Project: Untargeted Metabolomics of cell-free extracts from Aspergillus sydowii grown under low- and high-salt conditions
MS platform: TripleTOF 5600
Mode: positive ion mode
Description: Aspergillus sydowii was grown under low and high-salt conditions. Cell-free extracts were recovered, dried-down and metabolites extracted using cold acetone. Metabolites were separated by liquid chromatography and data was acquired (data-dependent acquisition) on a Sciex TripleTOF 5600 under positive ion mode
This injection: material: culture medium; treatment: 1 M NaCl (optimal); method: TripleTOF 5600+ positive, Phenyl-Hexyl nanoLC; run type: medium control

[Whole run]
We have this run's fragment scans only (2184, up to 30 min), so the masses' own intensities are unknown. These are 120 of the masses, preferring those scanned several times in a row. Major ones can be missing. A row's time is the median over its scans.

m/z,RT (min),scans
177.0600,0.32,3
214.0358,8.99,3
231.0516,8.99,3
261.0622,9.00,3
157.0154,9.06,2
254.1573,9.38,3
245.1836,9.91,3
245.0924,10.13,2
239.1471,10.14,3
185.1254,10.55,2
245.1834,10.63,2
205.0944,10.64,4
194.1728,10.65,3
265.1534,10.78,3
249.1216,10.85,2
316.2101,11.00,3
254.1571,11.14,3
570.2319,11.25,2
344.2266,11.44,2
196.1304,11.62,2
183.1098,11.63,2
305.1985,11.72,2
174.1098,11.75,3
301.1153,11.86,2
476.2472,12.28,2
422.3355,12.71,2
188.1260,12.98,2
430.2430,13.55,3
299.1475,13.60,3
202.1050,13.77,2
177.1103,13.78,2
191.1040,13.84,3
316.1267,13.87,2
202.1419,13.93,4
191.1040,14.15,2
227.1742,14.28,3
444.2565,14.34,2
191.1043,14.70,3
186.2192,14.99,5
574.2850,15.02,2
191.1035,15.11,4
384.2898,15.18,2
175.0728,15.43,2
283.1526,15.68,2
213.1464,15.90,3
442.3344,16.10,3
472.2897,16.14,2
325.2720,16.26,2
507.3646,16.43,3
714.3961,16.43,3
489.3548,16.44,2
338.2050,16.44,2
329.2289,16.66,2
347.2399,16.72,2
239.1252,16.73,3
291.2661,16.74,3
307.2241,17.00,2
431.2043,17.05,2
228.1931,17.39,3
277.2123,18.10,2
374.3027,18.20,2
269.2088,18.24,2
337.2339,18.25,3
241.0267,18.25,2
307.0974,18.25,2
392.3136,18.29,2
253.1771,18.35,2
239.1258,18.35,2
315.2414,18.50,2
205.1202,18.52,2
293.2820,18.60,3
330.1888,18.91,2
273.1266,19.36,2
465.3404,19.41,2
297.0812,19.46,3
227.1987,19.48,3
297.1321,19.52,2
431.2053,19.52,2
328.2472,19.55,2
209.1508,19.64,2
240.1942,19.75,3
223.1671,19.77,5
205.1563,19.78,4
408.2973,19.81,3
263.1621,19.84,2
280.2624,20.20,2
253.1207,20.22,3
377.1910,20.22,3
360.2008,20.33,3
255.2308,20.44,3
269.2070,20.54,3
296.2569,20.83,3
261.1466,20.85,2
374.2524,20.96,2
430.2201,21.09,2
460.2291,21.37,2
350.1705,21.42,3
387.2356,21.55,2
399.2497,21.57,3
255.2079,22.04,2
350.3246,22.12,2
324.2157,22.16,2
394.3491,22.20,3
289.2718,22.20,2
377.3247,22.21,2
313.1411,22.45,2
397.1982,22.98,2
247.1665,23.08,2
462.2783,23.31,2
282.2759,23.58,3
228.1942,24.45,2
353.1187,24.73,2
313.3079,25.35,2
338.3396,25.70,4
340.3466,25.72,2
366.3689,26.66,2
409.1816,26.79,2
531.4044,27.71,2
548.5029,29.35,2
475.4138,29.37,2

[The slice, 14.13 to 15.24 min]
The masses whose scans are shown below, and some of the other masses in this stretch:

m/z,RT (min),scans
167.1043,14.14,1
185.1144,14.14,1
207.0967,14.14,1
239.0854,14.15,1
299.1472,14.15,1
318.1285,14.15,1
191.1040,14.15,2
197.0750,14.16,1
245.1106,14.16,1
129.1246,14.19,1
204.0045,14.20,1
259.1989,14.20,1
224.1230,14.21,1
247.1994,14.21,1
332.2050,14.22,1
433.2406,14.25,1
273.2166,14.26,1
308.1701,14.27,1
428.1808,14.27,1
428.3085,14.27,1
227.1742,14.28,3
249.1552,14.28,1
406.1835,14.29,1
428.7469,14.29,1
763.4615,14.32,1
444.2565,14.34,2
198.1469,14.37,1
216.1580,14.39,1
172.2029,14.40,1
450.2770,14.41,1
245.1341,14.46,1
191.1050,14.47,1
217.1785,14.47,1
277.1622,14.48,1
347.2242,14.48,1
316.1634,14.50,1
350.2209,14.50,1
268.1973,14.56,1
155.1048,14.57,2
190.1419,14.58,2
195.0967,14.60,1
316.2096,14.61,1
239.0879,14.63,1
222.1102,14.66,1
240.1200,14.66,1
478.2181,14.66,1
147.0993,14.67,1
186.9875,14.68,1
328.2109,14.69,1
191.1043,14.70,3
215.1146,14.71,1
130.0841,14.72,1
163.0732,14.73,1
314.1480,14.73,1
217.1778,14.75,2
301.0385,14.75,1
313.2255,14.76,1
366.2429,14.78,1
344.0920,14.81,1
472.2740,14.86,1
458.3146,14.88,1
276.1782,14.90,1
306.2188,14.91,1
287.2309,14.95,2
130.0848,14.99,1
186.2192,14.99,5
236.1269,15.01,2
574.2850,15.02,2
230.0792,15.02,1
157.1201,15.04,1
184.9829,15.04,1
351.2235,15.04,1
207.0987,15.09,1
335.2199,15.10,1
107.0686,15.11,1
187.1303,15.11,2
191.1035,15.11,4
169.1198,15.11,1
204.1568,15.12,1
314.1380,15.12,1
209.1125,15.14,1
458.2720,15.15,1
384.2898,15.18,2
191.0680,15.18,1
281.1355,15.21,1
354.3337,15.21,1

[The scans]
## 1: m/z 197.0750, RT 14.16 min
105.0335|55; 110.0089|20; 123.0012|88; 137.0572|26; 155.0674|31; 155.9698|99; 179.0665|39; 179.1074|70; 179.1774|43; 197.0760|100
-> Precursor loses H2O to 179.0665, C2H2O to 155.0674.

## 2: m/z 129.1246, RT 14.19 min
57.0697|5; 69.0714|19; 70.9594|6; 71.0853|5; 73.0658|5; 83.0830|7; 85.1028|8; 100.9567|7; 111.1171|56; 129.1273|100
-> Precursor loses C2H6O to 83.0830. Fragments with one fitting formula: 71.0853 C5H11+, 57.0697 C4H9+.

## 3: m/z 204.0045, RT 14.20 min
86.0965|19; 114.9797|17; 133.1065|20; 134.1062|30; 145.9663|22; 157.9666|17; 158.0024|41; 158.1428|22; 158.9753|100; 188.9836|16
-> Likely inorganic or metal-containing ion. A better scan would help confirm this.

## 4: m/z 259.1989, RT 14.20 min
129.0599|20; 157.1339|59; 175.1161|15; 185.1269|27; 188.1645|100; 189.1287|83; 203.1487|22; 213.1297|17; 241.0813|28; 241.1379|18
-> Ion formula probably C13H27N2O3+. A better scan would help confirm this.

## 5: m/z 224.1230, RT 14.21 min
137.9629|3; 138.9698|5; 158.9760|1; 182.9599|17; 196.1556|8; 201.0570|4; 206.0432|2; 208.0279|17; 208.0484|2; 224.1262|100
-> The ion is C10H19NNaO3+. Another ion of the same compound would help confirm this.

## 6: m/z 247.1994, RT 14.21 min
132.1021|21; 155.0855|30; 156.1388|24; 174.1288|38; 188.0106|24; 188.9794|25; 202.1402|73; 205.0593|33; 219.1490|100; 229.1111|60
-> Precursor loses C3H9NO2 to 156.1388.

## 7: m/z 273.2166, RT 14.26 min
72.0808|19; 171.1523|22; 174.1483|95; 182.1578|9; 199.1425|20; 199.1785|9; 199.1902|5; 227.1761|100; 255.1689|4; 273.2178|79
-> Ranked ion formulas (unconfirmed): C14H29N2O3+ 0.39. Precursor loses C2H6O to 227.1761. Fragments with one fitting formula: 72.0808 C4H10N+.

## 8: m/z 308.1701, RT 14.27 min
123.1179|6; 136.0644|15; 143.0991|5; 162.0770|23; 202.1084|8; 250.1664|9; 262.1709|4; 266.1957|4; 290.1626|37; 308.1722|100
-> Precursor loses H2O to 290.1626. Fragments with one fitting formula: 123.1179 C9H15+.

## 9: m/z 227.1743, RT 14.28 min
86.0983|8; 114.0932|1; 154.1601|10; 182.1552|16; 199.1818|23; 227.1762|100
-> Likely formula C12H22N2O2 ([M+H]+, ion C12H23N2O2+). Likely class: Carboxylic acids and derivatives.
Peak assignments: 227.1762 = C12H23N2O2+ precursor | 199.1818 = C11H23N2O+ | 182.1552 = C11H20NO+ | 154.1601 = C10H20N+ | 86.0983 = C5H12N+
Structure candidates for C12H22N2O2 [M+H]+, most likely first: Cyclo(L-leucyl-leucyl), CC(C)CC1NC(=O)C(CC(C)C)NC1=O 0.28 | Cyclo-(Leu-Ile), CCC(C)C1N=C(O)C(CC(C)C)N=C1O 0.14 | cyclo(L-isoleucyl-isoleucyl), CCC(C)C1NC(=O)C(C(C)CC)NC1=O 0.07 | none of these 0.51

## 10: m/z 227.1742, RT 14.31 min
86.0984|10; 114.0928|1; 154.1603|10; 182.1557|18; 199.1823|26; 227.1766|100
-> Likely formula C12H22N2O2 ([M+H]+, ion C12H23N2O2+). Likely class: Carboxylic acids and derivatives.
Peak assignments: 227.1766 = C12H23N2O2+ precursor | 199.1823 = C11H23N2O+ | 182.1557 = C11H20NO+ | 154.1603 = C10H20N+ | 114.0928 = C6H12NO+ | 86.0984 = C5H12N+
Structure candidates for C12H22N2O2 [M+H]+, most likely first: Cyclo(L-leucyl-leucyl), CC(C)CC1NC(=O)C(CC(C)C)NC1=O 0.28 | Cyclo-(Leu-Ile), CCC(C)C1N=C(O)C(CC(C)C)N=C1O 0.14 | cyclo(L-isoleucyl-isoleucyl), CCC(C)C1NC(=O)C(C(C)CC)NC1=O 0.07 | none of these 0.51

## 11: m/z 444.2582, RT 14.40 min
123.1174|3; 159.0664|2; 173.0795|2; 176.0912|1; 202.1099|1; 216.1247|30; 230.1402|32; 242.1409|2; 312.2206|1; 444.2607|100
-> Unknown.

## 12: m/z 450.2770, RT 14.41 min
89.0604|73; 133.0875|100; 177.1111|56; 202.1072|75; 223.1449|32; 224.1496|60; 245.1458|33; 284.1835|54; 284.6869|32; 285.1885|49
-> Fragments with one fitting formula: 89.0604 C4H9O2+.

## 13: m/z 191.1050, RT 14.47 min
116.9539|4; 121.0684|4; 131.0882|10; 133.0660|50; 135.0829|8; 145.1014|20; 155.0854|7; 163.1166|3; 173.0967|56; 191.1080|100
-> Likely formula C12H14O2 ([M+H]+, ion C12H15O2+).
Peak assignments: 191.1080 = C12H15O2+ precursor | 173.0967 = C12H13O+ | 155.0854 = C12H11+ | 145.1014 = C11H13+ | 133.0660 = C9H9O+
Structure candidates for C12H14O2 [M+H]+, most likely first: 1-phenylhexane-1,5-dione, CC(=O)CCCC(=O)c1ccccc1 0.13 | none of these 0.87

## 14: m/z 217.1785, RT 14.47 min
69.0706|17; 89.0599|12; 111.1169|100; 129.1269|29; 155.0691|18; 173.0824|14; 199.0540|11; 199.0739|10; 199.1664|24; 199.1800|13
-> Likely formula C12H24O3 ([M+H]+, ion C12H25O3+).
Peak assignments: 129.1269 = C8H17O+ | 111.1169 = C8H15+ | 69.0706 = C5H9+
Structure candidates for C12H24O3 [M+H]+, most likely first: CC(C)C(=O)OCC(C)(C)C(O)C(C)C 0.19 | 3-hydroxy-2,4,4-trimethylpentyl 2-methylpropanoate, CC(C)C(=O)OCC(C)C(O)C(C)(C)C 0.03 | Propanoic acid, 2-methyl-, 2-ethyl-3-hydroxyhexyl ester, CCCC(O)C(CC)COC(=O)C(C)C 0.03 | none of these 0.75

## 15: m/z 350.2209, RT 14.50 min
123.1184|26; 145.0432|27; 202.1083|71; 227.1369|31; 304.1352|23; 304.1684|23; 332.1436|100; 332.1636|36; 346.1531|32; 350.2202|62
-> Fragments with one fitting formula: 123.1184 C9H15+.

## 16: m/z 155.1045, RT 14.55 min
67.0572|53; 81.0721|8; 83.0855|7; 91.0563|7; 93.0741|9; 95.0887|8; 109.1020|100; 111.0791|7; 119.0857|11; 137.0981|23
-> Likely formula C9H14O2 ([M+H]+, ion C9H15O2+). A better scan would help confirm this.
Peak assignments: 137.0981 = C9H13O+ | 119.0857 = C9H11+ | 109.1020 = C8H13+ | 83.0855 = C6H11+
Structure candidates for C9H14O2 [M+H]+, most likely first: 5-pent-1-enyloxolan-2-one, CCCC=CC1CCC(=O)O1 0.17 | none of these 0.83

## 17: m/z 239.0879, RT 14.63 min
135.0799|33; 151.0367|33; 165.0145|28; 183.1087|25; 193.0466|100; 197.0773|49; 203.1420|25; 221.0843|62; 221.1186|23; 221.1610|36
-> Precursor loses C2H6O to 193.0466.

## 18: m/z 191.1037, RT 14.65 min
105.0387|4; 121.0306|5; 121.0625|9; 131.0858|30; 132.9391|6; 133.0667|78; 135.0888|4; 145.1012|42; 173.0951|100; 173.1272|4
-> Likely formula C12H14O2 ([M+H]+, ion C12H15O2+).
Peak assignments: 173.0951 = C12H13O+ | 145.1012 = C11H13+ | 133.0667 = C9H9O+ | 131.0858 = C10H11+
Structure candidates for C12H14O2 [M+H]+, most likely first: 1-phenylhexane-1,5-dione, CC(=O)CCCC(=O)c1ccccc1 0.13 | none of these 0.87

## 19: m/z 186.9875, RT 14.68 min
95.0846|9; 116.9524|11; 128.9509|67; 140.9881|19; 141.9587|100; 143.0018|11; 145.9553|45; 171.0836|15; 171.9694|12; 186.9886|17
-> Likely inorganic or metal-containing ion.

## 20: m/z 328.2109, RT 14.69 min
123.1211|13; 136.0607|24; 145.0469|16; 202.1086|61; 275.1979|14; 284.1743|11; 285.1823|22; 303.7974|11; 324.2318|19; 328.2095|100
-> No annotation.

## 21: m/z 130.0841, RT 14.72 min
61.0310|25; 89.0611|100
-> The ion is C6H12NO2+.
Peak assignments: 89.0611 = C4H9O2+

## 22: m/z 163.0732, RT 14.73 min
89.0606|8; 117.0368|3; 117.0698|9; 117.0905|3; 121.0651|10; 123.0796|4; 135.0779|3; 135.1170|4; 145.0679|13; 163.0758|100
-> The ion is C10H11O2+. A better scan would help confirm this.

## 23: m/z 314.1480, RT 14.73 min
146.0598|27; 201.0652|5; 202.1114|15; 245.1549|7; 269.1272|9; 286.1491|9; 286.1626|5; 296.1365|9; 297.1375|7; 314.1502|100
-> Ion formula probably C17H20N3O3+.
Peak assignments: 314.1502 = C17H20N3O3+ precursor | 269.1272 = C16H17N2O2+ | 201.0652 = C11H9N2O2+ | 146.0598 = C9H8NO+

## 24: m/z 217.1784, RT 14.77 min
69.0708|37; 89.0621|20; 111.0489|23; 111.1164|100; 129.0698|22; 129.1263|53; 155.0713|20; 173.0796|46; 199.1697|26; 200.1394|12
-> Likely formula C12H24O3 ([M+H]+, ion C12H25O3+).
Peak assignments: 199.1697 = C12H23O2+ | 129.1263 = C8H17O+ | 111.1164 = C8H15+ | 69.0708 = C5H9+
Structure candidates for C12H24O3 [M+H]+, most likely first: CC(C)C(=O)OCC(C)(C)C(O)C(C)C 0.20 | 3-hydroxy-2,4,4-trimethylpentyl 2-methylpropanoate, CC(C)C(=O)OCC(C)C(O)C(C)(C)C 0.03 | Propanoic acid, 2-methyl-, 2-ethyl-3-hydroxyhexyl ester, CCCC(O)C(CC)COC(=O)C(C)C 0.03 | none of these 0.74

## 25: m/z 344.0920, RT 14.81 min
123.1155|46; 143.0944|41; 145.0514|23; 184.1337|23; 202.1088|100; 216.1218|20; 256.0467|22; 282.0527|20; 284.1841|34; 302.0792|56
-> Unknown.

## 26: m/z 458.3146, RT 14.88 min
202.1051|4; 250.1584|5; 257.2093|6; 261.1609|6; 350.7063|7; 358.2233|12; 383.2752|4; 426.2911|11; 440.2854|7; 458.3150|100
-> Precursor loses CH4O to 426.2911.

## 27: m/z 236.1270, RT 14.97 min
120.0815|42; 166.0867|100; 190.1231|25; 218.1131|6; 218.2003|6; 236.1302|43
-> Tentatively Phe-C4:0, CCCC(=O)NC(Cc1ccccc1)C(=O)O (C13H17NO3, [M+H]+). Likely class: Carboxylic acids and derivatives.
Peak assignments: 236.1302 = C13H18NO3+ precursor | 190.1231 = C12H16NO+ | 166.0867 = C9H12NO2+ | 120.0815 = C8H10N+
Structure candidates for C13H17NO3 [M+H]+, most likely first: Phe-C4:0, CCCC(=O)NC(Cc1ccccc1)C(=O)O 0.52 | 2-(2-methylpropanoylamino)-3-phenylpropanoic acid, CC(C)C(=O)NC(Cc1ccccc1)C(=O)O 0.18 | none of these 0.30

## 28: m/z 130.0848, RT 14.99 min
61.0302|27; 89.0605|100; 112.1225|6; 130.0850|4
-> The ion is C6H12NO2+.
Peak assignments: 89.0605 = C4H9O2+ | 61.0302 = C2H5O2+

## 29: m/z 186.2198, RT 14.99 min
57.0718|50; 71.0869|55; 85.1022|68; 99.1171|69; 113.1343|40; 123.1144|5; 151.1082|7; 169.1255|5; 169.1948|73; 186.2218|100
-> The ion is C12H28N+.
Peak assignments: 186.2218 = C12H28N+ precursor | 169.1948 = C12H25+ | 113.1343 = C8H17+ | 99.1171 = C7H15+ | 85.1022 = C6H13+ | 71.0869 = C5H11+ | 57.0718 = C4H9+

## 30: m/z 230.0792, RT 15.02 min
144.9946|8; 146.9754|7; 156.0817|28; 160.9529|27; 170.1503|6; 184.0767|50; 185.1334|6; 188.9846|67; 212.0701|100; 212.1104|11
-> Precursor loses H2O to 212.0701, CH2O2 to 184.0767, C2H2O3 to 156.0817.

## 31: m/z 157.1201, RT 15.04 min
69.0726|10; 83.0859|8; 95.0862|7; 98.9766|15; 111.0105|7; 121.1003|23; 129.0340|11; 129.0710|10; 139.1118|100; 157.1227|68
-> Likely formula C9H16O2 ([M+H]+, ion C9H17O2+). Likely class: Lactones. A better scan would help confirm this.
Peak assignments: 157.1227 = C9H17O2+ precursor | 139.1118 = C9H15O+ | 121.1003 = C9H13+ | 95.0862 = C7H11+ | 83.0859 = C6H11+
Structure candidates for C9H16O2 [M+H]+, most likely first: Delta-nonalactone, CCCCC1CCCC(=O)O1 0.15 | 3-Methyl-4-octanolide, CCCCC1OC(=O)CC1C 0.04 | -Nonanolactone, CCCCCC1CCC(=O)O1 0.03 | none of these 0.78

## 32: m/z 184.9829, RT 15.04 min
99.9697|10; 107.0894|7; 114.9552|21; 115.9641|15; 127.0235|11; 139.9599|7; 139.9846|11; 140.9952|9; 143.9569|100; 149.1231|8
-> Likely inorganic or metal-containing ion.

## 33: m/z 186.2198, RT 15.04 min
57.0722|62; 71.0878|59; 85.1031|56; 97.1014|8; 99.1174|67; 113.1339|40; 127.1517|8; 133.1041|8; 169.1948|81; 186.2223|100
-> The ion is C12H28N+.
Peak assignments: 186.2223 = C12H28N+ precursor | 169.1948 = C12H25+ | 113.1339 = C8H17+ | 99.1174 = C7H15+ | 97.1014 = C7H13+ | 85.1031 = C6H13+

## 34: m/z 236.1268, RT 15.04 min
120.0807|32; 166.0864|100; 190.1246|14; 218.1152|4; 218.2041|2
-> Ion formula probably C13H18NO3+. Likely class: Carboxylic acids and derivatives.
Peak assignments: 190.1246 = C12H16NO+ | 166.0864 = C9H12NO2+ | 120.0807 = C8H10N+
Structure candidates for C13H17NO3 [M+H]+, most likely first: 2-(2-methylpropanoylamino)-3-phenylpropanoic acid, CC(C)C(=O)NC(Cc1ccccc1)C(=O)O 0.29 | Phe-C4:0, CCCC(=O)NC(Cc1ccccc1)C(=O)O 0.16 | none of these 0.55

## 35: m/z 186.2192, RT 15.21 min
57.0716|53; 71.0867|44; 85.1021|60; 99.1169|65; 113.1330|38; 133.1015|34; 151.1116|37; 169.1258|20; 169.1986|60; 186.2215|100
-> The ion is C12H28N+.
Peak assignments: 186.2215 = C12H28N+ precursor | 113.1330 = C8H17+ | 99.1169 = C7H15+ | 85.1021 = C6H13+ | 71.0867 = C5H11+ | 57.0716 = C4H9+

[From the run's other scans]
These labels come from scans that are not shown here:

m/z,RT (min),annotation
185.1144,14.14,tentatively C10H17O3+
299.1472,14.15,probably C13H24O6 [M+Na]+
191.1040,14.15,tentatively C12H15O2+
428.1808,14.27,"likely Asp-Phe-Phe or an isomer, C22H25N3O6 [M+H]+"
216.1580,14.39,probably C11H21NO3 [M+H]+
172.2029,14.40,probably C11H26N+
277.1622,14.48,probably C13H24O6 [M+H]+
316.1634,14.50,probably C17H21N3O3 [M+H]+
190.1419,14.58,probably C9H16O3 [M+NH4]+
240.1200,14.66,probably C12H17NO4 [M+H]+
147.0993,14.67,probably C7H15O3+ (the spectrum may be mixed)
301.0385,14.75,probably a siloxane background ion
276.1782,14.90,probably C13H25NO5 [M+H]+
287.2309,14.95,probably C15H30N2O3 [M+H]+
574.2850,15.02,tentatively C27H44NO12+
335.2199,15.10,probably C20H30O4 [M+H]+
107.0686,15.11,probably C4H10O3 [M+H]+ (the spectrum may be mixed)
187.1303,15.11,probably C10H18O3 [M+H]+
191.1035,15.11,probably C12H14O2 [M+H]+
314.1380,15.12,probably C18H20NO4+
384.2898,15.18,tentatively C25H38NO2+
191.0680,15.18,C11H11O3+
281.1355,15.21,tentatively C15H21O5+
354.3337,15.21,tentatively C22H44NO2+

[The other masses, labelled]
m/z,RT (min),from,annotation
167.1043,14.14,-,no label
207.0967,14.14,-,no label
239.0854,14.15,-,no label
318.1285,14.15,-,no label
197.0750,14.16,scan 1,no label
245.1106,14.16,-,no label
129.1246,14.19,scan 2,no label
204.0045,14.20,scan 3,probably an inorganic or metal-containing ion
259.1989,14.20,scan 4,tentatively C13H27N2O3+
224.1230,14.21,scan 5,probably C10H19NNaO3+
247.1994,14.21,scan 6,no label
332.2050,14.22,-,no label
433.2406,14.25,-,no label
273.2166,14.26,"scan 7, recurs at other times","no label (perhaps background, or a peak's tail)"
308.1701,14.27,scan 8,no label
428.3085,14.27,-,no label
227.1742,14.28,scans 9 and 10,probably C12H22N2O2 [M+H]+
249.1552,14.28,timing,probably [M+Na]+ of the molecule that gives 227.1742 (C12H22N2O2)
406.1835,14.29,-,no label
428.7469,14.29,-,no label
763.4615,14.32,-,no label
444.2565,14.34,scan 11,no label
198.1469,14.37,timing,probably [M+H-H2O]+ of the molecule that gives 216.1580 (C11H21NO3)
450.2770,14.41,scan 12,no label
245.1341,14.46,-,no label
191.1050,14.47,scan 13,probably C12H14O2 [M+H]+
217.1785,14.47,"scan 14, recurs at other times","probably C12H24O3 [M+H]+ (perhaps background, or a peak's tail)"
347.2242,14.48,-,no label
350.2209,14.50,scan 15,no label
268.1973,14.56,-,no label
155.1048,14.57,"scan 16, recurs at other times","probably C9H14O2 [M+H]+ (perhaps background, or a peak's tail)"
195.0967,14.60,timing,probably [M+Na]+ of the molecule that gives 190.1419 (C9H16O3)
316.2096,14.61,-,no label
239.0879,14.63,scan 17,no label
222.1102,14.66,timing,probably [M+H-H2O]+ of the molecule that gives 240.1200 (C12H17NO4)
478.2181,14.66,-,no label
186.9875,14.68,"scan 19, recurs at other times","probably an inorganic or metal-containing ion (perhaps background, or a peak's tail)"
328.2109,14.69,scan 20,no label
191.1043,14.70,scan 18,probably C12H14O2 [M+H]+
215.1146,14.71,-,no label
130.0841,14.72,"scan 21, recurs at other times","C6H12NO2+ (perhaps background, or a peak's tail)"
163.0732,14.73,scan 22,probably C10H11O2+
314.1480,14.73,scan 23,tentatively C17H20N3O3+
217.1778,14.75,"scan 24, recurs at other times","probably C12H24O3 [M+H]+ (perhaps background, or a peak's tail)"
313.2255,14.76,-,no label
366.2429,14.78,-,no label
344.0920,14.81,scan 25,no label
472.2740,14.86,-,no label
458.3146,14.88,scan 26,no label
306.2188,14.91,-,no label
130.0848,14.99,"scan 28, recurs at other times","C6H12NO2+ (perhaps background, or a peak's tail)"
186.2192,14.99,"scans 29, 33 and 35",C12H28N+
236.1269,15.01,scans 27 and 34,"tentatively Phe-C4:0, C13H17NO3 [M+H]+"
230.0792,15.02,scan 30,no label
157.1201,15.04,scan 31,probably C9H16O2 [M+H]+
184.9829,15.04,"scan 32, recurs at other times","probably an inorganic or metal-containing ion (perhaps background, or a peak's tail)"
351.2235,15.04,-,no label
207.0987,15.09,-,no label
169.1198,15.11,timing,probably [M+H-H2O]+ of the molecule that gives 187.1303 (C10H18O3)
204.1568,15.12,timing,probably [M+NH4]+ of the molecule that gives 187.1303 (C10H18O3)
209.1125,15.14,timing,probably [M+Na]+ of the molecule that gives 187.1303 (C10H18O3)
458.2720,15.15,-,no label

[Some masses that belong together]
- At 14.28 min, 2 masses probably come from one molecule, C12H22N2O2: 227.1742 [M+H]+ and 249.1552 [M+Na]+.
- At 14.39 min, 2 masses probably come from one molecule, C11H21NO3: 216.1580 [M+H]+ and 198.1469 [M+H-H2O]+.
- At 14.58 min, 2 masses probably come from one molecule, C9H16O3: 190.1419 [M+NH4]+ and 195.0967 [M+Na]+.
- At 14.66 min, 2 masses probably come from one molecule, C12H17NO4: 240.1200 [M+H]+ and 222.1102 [M+H-H2O]+.
- At 15.11 min, 4 masses probably come from one molecule, C10H18O3: 187.1303 [M+H]+, 209.1125 [M+Na]+, 204.1568 [M+NH4]+ and 169.1198 [M+H-H2O]+.